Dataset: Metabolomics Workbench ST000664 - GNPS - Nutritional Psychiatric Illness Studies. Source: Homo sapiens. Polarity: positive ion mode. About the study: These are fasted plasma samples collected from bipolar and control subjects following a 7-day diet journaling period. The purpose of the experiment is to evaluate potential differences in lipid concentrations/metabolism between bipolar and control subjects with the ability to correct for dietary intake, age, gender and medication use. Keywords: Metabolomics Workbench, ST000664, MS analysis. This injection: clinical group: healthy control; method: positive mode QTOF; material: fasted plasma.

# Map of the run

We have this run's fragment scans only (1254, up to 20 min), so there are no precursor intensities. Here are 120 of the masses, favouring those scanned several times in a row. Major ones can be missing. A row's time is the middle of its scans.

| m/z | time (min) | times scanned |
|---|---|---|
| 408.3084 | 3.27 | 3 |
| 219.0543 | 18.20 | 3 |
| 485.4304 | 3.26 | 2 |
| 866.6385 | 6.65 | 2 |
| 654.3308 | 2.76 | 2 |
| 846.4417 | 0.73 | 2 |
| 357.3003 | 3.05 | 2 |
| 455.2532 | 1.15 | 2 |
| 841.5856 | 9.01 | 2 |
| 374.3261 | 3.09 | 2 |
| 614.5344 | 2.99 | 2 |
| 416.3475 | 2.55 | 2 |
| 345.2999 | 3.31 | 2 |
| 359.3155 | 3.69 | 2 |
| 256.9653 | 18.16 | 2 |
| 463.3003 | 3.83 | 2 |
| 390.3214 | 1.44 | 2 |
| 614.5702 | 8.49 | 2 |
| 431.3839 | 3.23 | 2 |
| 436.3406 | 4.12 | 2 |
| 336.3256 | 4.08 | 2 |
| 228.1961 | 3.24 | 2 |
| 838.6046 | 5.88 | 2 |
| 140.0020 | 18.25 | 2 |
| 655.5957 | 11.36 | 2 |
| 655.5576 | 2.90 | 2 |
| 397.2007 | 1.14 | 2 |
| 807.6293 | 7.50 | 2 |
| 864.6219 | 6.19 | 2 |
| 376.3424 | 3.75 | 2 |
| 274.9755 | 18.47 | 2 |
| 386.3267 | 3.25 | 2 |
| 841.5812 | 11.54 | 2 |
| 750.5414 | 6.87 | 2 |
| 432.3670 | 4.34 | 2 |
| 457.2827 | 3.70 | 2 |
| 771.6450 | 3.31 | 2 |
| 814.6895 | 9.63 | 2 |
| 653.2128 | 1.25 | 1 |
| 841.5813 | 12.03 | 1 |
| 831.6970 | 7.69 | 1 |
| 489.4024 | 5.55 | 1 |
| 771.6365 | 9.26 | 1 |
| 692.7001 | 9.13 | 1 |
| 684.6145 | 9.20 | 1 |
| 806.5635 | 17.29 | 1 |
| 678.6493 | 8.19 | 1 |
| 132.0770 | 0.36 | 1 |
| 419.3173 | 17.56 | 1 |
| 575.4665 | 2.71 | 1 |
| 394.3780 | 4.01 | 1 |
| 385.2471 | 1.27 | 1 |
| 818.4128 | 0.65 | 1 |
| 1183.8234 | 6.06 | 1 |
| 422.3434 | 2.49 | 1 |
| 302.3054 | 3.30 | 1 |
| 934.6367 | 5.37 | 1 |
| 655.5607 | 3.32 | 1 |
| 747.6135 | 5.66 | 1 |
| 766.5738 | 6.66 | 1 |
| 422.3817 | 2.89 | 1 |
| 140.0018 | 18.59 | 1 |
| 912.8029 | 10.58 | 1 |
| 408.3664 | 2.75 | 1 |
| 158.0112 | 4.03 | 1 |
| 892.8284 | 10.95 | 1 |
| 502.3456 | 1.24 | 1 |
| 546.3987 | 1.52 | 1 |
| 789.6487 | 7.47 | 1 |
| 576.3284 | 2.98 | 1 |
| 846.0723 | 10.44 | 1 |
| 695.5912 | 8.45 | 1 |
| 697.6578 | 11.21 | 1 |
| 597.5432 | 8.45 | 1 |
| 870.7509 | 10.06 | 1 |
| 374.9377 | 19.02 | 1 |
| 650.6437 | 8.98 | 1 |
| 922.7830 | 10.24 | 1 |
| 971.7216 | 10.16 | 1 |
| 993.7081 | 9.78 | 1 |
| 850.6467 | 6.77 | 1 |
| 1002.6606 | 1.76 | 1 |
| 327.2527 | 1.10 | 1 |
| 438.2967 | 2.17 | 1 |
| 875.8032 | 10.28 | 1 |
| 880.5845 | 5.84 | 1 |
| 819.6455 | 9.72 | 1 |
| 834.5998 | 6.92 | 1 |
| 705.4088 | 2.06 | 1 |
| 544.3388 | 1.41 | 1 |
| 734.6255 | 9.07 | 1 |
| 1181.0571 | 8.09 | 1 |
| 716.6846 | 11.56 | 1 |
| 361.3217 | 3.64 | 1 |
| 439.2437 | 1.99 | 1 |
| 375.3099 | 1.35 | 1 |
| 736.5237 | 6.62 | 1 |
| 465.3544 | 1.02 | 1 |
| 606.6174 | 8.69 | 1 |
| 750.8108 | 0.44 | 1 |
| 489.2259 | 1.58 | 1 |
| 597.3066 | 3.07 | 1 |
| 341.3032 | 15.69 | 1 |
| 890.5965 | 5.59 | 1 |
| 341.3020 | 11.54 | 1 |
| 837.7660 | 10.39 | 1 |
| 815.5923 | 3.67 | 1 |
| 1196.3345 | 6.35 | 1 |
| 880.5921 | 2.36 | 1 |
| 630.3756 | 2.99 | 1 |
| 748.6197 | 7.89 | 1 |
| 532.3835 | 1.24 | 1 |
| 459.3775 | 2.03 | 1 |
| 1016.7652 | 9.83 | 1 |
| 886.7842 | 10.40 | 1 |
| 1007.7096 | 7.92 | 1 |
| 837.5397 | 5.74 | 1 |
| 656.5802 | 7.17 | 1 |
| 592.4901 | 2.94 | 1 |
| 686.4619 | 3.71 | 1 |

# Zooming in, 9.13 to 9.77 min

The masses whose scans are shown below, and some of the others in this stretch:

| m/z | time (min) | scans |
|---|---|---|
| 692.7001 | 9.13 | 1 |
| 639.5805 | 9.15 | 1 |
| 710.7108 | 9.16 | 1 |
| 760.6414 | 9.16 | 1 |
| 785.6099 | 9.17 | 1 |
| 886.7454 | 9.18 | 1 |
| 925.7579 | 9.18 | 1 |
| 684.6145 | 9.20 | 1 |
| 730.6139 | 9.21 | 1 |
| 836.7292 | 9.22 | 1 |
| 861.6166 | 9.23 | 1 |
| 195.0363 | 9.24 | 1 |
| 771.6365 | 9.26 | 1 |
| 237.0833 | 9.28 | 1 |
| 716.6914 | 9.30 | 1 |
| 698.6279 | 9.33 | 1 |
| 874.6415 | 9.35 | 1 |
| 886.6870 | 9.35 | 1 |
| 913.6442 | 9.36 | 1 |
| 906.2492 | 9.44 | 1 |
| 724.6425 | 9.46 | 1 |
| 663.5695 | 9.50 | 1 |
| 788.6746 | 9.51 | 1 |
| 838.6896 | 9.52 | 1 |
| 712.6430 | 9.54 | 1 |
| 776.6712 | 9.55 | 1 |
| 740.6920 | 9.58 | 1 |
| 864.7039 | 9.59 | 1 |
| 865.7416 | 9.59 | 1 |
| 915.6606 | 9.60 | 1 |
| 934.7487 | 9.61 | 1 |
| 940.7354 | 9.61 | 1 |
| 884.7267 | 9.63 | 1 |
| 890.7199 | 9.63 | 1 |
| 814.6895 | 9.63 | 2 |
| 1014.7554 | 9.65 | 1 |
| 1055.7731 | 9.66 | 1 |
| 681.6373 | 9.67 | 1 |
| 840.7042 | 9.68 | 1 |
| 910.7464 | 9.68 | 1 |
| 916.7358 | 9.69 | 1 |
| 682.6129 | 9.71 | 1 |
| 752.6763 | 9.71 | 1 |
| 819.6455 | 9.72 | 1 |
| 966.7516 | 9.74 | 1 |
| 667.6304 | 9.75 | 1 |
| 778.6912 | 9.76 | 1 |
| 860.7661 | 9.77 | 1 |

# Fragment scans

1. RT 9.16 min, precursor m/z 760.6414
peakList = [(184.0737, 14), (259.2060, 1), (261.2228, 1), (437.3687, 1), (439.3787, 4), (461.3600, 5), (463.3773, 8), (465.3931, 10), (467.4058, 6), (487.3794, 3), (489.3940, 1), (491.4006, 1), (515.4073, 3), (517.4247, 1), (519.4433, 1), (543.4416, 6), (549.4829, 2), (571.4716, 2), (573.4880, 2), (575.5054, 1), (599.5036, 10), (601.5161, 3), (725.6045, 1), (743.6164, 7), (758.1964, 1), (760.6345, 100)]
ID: [M+NH4]+ of TG 44:4, C47H82O6 (rule-based lipid annotation). Only the total of carbons and double bonds is known.
Peak assignments:
  259.2060 = C18H27O+
  261.2228 = C18H29O+
  439.3787 = C27H51O4+
  461.3600 = C29H49O4+
  463.3773 = C29H51O4+
  465.3931 = C29H53O4+
  487.3794 = C31H51O4+
  489.3940 = C31H53O4+
  515.4073 = C33H55O4+
  517.4247 = C33H57O4+
  519.4433 = C33H59O4+
  543.4416 = C35H59O4+
  571.4716 = C37H63O4+
  573.4880 = C37H65O4+
  575.5054 = C37H67O4+
  599.5036 = C39H67O4+
  601.5161 = C39H69O4+
  725.6045 = C47H81O5+ loss of H2O + NH3
  743.6164 = C47H83O6+ loss of NH3

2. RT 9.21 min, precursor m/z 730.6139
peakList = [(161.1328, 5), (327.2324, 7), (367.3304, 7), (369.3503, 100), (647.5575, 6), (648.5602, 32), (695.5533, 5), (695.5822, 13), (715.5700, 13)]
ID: Probably CE 22:6;O, C49H76O3, as [M+NH4]+. A better scan would help confirm this.
Peak assignments:
  161.1328 = C12H17+
  327.2324 = C22H31O2+
  369.3503 = C27H45+
  647.5575 = C48H71+
  648.5602 = C48H72+•

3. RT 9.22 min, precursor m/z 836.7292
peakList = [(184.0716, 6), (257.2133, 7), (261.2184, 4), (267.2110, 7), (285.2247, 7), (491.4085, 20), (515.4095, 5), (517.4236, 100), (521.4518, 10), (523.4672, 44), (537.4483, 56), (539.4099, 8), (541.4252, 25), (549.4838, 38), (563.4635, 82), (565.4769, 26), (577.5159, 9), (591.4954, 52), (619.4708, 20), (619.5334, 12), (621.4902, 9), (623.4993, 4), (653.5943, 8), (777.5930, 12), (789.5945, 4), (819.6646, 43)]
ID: Tentative composition C51H98NO7+. A better scan would help confirm this.

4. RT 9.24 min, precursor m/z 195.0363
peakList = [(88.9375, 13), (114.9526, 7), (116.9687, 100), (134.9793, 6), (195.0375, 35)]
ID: Reads as inorganic or metal-containing ion.

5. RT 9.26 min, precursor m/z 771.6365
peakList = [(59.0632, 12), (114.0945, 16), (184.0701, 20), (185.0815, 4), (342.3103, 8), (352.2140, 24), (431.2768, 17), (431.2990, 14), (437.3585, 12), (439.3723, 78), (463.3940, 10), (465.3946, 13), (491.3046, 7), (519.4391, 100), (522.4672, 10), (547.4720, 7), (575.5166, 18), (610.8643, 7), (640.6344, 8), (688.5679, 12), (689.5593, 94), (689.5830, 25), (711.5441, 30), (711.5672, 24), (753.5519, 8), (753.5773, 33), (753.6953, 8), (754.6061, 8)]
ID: Tentative composition C51H83N2O3+. Another ion of the same compound would help confirm this.

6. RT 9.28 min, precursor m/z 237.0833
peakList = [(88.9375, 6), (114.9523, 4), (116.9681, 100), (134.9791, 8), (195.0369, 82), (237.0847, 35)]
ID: Reads as inorganic or metal-containing ion.

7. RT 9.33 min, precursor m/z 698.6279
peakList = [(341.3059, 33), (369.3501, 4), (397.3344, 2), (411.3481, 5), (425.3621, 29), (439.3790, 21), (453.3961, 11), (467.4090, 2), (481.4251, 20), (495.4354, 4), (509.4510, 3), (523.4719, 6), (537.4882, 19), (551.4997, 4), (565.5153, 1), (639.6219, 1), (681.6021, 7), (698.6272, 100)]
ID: triacylglycerol; TG 39:0; C42H80O6; [M+NH4]+. Only the total of carbons and double bonds is known.
Peak assignments:
  341.3059 = C21H41O3+
  369.3501 = C27H45+
  411.3481 = C25H47O4+
  425.3621 = C26H49O4+
  439.3790 = C27H51O4+
  453.3961 = C28H53O4+
  467.4090 = C29H55O4+
  481.4251 = C30H57O4+
  523.4719 = C33H63O4+
  537.4882 = C34H65O4+
  681.6021 = C42H81O6+ loss of NH3
  698.6272 = C42H84NO6+ (precursor)

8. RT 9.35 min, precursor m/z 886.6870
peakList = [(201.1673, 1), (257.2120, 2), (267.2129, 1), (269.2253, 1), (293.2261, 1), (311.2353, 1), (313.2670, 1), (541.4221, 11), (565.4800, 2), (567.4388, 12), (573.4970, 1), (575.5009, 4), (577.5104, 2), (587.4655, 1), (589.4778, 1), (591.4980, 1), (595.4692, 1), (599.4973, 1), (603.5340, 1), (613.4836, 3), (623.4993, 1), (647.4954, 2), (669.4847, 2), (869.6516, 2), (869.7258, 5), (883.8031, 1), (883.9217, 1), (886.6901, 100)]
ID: [M+NH4]+ of TG 54:11, C57H88O6 (rule-based lipid annotation).
Peak assignments:
  257.2120 = C15H29O3+
  269.2253 = C20H29+
  293.2261 = C22H29+
  311.2353 = C22H31O+
  541.4221 = C35H57O4+
  567.4388 = C37H59O4+
  575.5009 = C37H67O4+
  587.4655 = C37H63O5+
  591.4980 = C37H67O5+
  595.4692 = C39H63O4+
  603.5340 = C39H71O4+
  613.4836 = C39H65O5+
  669.4847 = C45H65O4+
  886.6901 = C57H92NO6+ (precursor)

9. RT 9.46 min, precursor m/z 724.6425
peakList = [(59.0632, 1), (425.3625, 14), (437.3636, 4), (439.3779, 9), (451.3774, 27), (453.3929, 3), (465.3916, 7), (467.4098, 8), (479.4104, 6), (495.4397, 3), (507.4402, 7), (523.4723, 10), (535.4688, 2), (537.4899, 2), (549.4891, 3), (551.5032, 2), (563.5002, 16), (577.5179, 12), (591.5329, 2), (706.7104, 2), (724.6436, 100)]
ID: Lipid: TG 41:1 (C44H82O6, [M+NH4]+).
Peak assignments:
  425.3625 = C26H49O4+
  437.3636 = C27H49O4+
  439.3779 = C27H51O4+
  451.3774 = C28H51O4+
  453.3929 = C28H53O4+
  465.3916 = C29H53O4+
  467.4098 = C29H55O4+
  479.4104 = C30H55O4+
  495.4397 = C31H59O4+
  507.4402 = C32H59O4+
  523.4723 = C33H63O4+
  537.4899 = C34H65O4+
  549.4891 = C35H65O4+
  551.5032 = C35H67O4+
  563.5002 = C36H67O4+
  577.5179 = C37H69O4+
  591.5329 = C38H71O4+
  724.6436 = C44H86NO6+ (precursor)

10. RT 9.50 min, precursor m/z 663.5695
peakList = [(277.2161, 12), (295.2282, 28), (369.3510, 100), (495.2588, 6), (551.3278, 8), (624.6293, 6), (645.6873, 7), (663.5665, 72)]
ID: C45H75O3+; most likely C45H74O3 as [M+H]+. No structure assigned. Class: Steroids and steroid derivatives.
Peak assignments:
  277.2161 = C18H29O2+
  295.2282 = C18H31O3+
  369.3510 = C27H45+
  663.5665 = C45H75O3+ (precursor)
Ranked candidates for C45H74O3 [M+H]+:
  CCCCCc1oc(CCCCCCC(=O)OC2CCC3(C)C(=CCC4C3CCC3(C)C(C(C)CCCC(C)C)CCC43)C2)c(C)c1C, p=0.14
  none of these, p=0.86

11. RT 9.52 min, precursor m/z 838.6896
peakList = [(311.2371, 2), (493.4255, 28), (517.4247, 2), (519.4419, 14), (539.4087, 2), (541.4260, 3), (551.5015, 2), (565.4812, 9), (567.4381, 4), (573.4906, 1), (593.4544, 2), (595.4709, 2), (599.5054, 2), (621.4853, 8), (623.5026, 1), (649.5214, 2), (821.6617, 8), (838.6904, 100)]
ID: triacylglycerol; TG 50:7; C53H88O6; [M+NH4]+.
Peak assignments:
  311.2371 = C22H31O+
  493.4255 = C31H57O4+
  517.4247 = C33H57O4+
  519.4419 = C33H59O4+
  539.4087 = C35H55O4+
  541.4260 = C35H57O4+
  551.5015 = C35H67O4+
  565.4812 = C35H65O5+
  567.4381 = C37H59O4+
  593.4544 = C39H61O4+
  595.4709 = C39H63O4+
  599.5054 = C39H67O4+
  621.4853 = C41H65O4+
  623.5026 = C41H67O4+
  649.5214 = C43H69O4+
  821.6617 = C53H89O6+ loss of NH3
  838.6904 = C53H92NO6+ (precursor)

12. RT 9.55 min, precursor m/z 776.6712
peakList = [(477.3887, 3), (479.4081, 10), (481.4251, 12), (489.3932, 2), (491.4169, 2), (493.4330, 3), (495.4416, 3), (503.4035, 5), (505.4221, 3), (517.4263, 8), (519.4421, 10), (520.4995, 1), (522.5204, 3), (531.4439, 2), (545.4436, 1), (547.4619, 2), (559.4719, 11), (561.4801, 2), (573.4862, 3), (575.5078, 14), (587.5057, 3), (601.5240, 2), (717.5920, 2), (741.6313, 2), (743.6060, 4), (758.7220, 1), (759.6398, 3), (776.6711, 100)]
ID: Level 3: TG 45:3 | C48H86O6 | [M+NH4]+.
Peak assignments:
  479.4081 = C30H55O4+
  481.4251 = C30H57O4+
  489.3932 = C31H53O4+
  495.4416 = C31H59O4+
  517.4263 = C33H57O4+
  519.4421 = C33H59O4+
  531.4439 = C34H59O4+
  547.4619 = C34H61NO4+•
  559.4719 = C36H63O4+
  573.4862 = C37H65O4+
  587.5057 = C38H67O4+
  776.6711 = C48H90NO6+ (precursor)

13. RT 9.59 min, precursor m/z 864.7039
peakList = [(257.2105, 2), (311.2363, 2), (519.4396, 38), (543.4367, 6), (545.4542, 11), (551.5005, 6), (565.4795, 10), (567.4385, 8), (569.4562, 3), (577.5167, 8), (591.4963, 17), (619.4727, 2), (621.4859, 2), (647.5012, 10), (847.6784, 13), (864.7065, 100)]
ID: Level 3: TG 52:8 | C55H90O6 | [M+NH4]+.
Peak assignments:
  257.2105 = C15H29O3+
  311.2363 = C22H31O+
  519.4396 = C33H59O4+
  545.4542 = C35H61O4+
  551.5005 = C35H67O4+
  565.4795 = C35H65O5+
  567.4385 = C37H59O4+
  569.4562 = C37H61O4+
  577.5167 = C37H69O4+
  591.4963 = C37H67O5+
  619.4727 = C41H63O4+
  621.4859 = C41H65O4+
  647.5012 = C43H67O4+
  847.6784 = C55H91O6+ loss of NH3
  864.7065 = C55H94NO6+ (precursor)

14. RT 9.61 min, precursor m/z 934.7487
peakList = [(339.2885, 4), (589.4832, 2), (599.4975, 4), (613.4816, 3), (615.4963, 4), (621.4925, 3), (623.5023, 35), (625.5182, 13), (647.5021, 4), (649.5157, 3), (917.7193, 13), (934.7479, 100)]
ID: C59H100NO7+; most likely C59H96O7 as [M+NH4]+. No structure assigned. Class: Glycerolipids.
Peak assignments:
  339.2885 = C21H39O3+
  589.4832 = C37H65O5+
  613.4816 = C39H65O5+
  615.4963 = C39H67O5+
  623.5023 = C41H67O4+
  625.5182 = C41H69O4+
  647.5021 = C43H67O4+
  649.5157 = C43H69O4+
  917.7193 = C59H97O7+ loss of NH3
  934.7479 = C59H100NO7+ (precursor)

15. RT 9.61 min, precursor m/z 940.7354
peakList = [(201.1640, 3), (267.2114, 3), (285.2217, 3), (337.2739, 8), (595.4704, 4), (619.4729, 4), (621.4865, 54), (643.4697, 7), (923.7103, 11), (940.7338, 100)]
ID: Lipid: TG 58:12 (C61H94O6, [M+NH4]+). Only the total of carbons and double bonds is known.
Peak assignments:
  201.1640 = C15H21+
  267.2114 = C20H27+
  285.2217 = C20H29O+
  337.2739 = C21H37O3+
  595.4704 = C39H63O4+
  619.4729 = C41H63O4+
  621.4865 = C41H65O4+
  643.4697 = C43H63O4+
  923.7103 = C61H95O6+ loss of NH3
  940.7338 = C61H98NO6+ (precursor)

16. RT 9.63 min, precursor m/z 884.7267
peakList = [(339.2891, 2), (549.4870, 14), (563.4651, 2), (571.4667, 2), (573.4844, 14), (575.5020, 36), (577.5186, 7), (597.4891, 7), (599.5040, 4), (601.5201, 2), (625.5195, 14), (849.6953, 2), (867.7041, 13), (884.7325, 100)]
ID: Tentative composition C55H98NO7+.
Peak assignments:
  339.2891 = C21H39O3+
  549.4870 = C35H65O4+
  563.4651 = C35H63O5+
  573.4844 = C37H65O4+
  575.5020 = C37H67O4+
  577.5186 = C37H69O4+
  597.4891 = C39H65O4+
  599.5040 = C39H67O4+
  601.5201 = C39H69O4+
  625.5195 = C41H69O4+
  849.6953 = C55H93O6+ loss of H2O + NH3
  867.7041 = C55H95O7+ loss of NH3
  884.7325 = C55H98NO7+ (precursor)

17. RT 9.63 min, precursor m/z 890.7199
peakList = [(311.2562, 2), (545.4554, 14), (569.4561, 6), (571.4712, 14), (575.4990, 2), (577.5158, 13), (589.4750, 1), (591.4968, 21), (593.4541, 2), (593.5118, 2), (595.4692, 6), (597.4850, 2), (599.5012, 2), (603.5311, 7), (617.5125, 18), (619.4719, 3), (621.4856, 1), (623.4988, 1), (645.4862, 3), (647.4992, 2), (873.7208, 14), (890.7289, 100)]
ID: Ion formula C57H96NO6+; adduct and structure open. Class: Glycerolipids.
Peak assignments:
  545.4554 = C35H61O4+
  569.4561 = C37H61O4+
  571.4712 = C37H63O4+
  577.5158 = C37H69O4+
  591.4968 = C37H67O5+
  593.4541 = C39H61O4+
  593.5118 = C37H69O5+
  595.4692 = C39H63O4+
  597.4850 = C39H65O4+
  599.5012 = C39H67O4+
  603.5311 = C39H71O4+
  617.5125 = C39H69O5+
  619.4719 = C41H63O4+
  621.4856 = C41H65O4+
  645.4862 = C43H65O4+
  873.7208 = C57H95NO5+•
  890.7289 = C57H96NO6+ (precursor)

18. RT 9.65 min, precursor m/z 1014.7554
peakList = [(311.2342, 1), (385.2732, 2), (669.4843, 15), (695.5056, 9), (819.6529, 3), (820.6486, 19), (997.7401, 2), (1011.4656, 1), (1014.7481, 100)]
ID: Tentative composition C67H100NO6+. Class: Glycerolipids. A better scan would help confirm this.
Peak assignments:
  385.2732 = C25H37O3+
  669.4843 = C45H65O4+
  695.5056 = C47H67O4+
  820.6486 = C52H86NO6+
  1014.7481 = C67H100NO6+ (precursor)

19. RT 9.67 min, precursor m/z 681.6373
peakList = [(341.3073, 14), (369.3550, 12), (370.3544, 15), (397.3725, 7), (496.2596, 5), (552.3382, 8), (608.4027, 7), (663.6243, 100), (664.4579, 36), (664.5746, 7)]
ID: Tentative composition C43H85O5+. Another ion of the same compound would help confirm this.

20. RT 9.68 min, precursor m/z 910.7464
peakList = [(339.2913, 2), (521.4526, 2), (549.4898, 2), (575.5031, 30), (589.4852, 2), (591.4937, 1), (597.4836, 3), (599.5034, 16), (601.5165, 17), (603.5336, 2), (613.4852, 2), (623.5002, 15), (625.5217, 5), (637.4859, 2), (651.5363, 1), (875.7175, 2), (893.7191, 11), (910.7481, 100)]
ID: C57H100NO7+; most likely C57H96O7 as [M+NH4]+. No structure assigned. Class: Glycerolipids.
Peak assignments:
  339.2913 = C21H39O3+
  549.4898 = C35H65O4+
  575.5031 = C37H67O4+
  599.5034 = C39H67O4+
  601.5165 = C39H69O4+
  603.5336 = C39H71O4+
  613.4852 = C39H65O5+
  623.5002 = C41H67O4+
  625.5217 = C41H69O4+
  637.4859 = C41H65O5+
  651.5363 = C43H71O4+
  875.7175 = C57H95O6+ loss of H2O + NH3
  893.7191 = C57H97O7+ loss of NH3
  910.7481 = C57H100NO7+ (precursor)

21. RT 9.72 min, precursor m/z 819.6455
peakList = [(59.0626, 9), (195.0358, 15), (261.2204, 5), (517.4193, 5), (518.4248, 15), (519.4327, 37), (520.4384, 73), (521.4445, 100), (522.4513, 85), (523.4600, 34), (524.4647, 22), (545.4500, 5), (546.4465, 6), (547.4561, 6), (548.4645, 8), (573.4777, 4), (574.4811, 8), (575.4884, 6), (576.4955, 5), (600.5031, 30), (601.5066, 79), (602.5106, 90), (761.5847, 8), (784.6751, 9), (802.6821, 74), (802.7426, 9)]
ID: Ion formula C51H88NaO6+; adduct and structure open. Another ion of the same compound would help confirm this.

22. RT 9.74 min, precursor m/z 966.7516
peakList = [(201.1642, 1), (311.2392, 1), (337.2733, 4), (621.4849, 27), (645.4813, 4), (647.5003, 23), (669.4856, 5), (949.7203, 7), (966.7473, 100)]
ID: The ion is best explained as C63H100NO6+.
Peak assignments:
  201.1642 = C15H21+
  337.2733 = C21H37O3+
  621.4849 = C41H65O4+
  647.5003 = C43H67O4+
  669.4856 = C45H65O4+
  966.7473 = C63H100NO6+ (precursor)

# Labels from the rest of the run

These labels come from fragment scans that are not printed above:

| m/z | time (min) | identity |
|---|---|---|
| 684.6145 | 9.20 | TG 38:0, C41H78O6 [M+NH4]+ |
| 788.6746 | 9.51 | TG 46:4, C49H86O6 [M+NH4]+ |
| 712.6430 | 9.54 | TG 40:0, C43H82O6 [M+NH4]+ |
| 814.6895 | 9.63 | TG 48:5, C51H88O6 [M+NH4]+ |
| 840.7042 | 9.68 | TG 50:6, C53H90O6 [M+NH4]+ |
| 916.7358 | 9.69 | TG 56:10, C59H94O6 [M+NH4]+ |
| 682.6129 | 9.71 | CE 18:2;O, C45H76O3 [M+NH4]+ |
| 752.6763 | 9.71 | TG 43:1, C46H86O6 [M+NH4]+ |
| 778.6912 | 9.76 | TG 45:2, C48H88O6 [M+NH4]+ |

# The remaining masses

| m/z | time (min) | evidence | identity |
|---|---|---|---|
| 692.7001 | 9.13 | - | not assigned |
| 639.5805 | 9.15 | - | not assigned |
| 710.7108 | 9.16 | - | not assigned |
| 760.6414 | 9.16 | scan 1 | TG 44:4, C47H82O6 [M+NH4]+ |
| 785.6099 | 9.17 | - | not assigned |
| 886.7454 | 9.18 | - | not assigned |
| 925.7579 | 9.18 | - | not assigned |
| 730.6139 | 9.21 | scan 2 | likely CE 22:6;O, C49H76O3 [M+NH4]+ |
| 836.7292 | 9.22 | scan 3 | tentatively C51H98NO7+ |
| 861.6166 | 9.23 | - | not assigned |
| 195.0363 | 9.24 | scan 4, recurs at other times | probably an inorganic or metal-containing ion (perhaps background, or a peak's tail) |
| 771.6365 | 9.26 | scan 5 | tentatively C51H83N2O3+ |
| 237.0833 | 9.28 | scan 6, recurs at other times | probably an inorganic or metal-containing ion (perhaps background, or a peak's tail) |
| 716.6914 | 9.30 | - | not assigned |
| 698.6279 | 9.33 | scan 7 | TG 39:0, C42H80O6 [M+NH4]+ |
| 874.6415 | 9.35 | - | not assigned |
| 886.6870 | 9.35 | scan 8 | TG 54:11, C57H88O6 [M+NH4]+ |
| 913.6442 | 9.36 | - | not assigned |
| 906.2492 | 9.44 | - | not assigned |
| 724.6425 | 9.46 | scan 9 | TG 41:1, C44H82O6 [M+NH4]+ |
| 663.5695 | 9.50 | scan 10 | probably C45H74O3 [M+H]+ |
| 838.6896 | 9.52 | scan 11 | TG 50:7, C53H88O6 [M+NH4]+ |
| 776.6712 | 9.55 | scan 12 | TG 45:3, C48H86O6 [M+NH4]+ |
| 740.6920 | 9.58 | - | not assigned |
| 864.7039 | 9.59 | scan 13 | TG 52:8, C55H90O6 [M+NH4]+ |
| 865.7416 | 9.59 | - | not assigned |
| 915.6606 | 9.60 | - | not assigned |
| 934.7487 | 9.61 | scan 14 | probably C59H96O7 [M+NH4]+ |
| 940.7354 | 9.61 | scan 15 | TG 58:12, C61H94O6 [M+NH4]+ |
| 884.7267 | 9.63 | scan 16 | tentatively C55H98NO7+ |
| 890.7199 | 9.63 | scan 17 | C57H96NO6+ |
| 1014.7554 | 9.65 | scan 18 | tentatively C67H100NO6+ |
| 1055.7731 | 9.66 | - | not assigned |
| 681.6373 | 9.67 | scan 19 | tentatively C43H85O5+ |
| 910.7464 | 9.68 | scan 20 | probably C57H96O7 [M+NH4]+ |
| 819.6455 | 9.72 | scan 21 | probably C51H88NaO6+ |
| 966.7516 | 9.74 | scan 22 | C63H100NO6+ |
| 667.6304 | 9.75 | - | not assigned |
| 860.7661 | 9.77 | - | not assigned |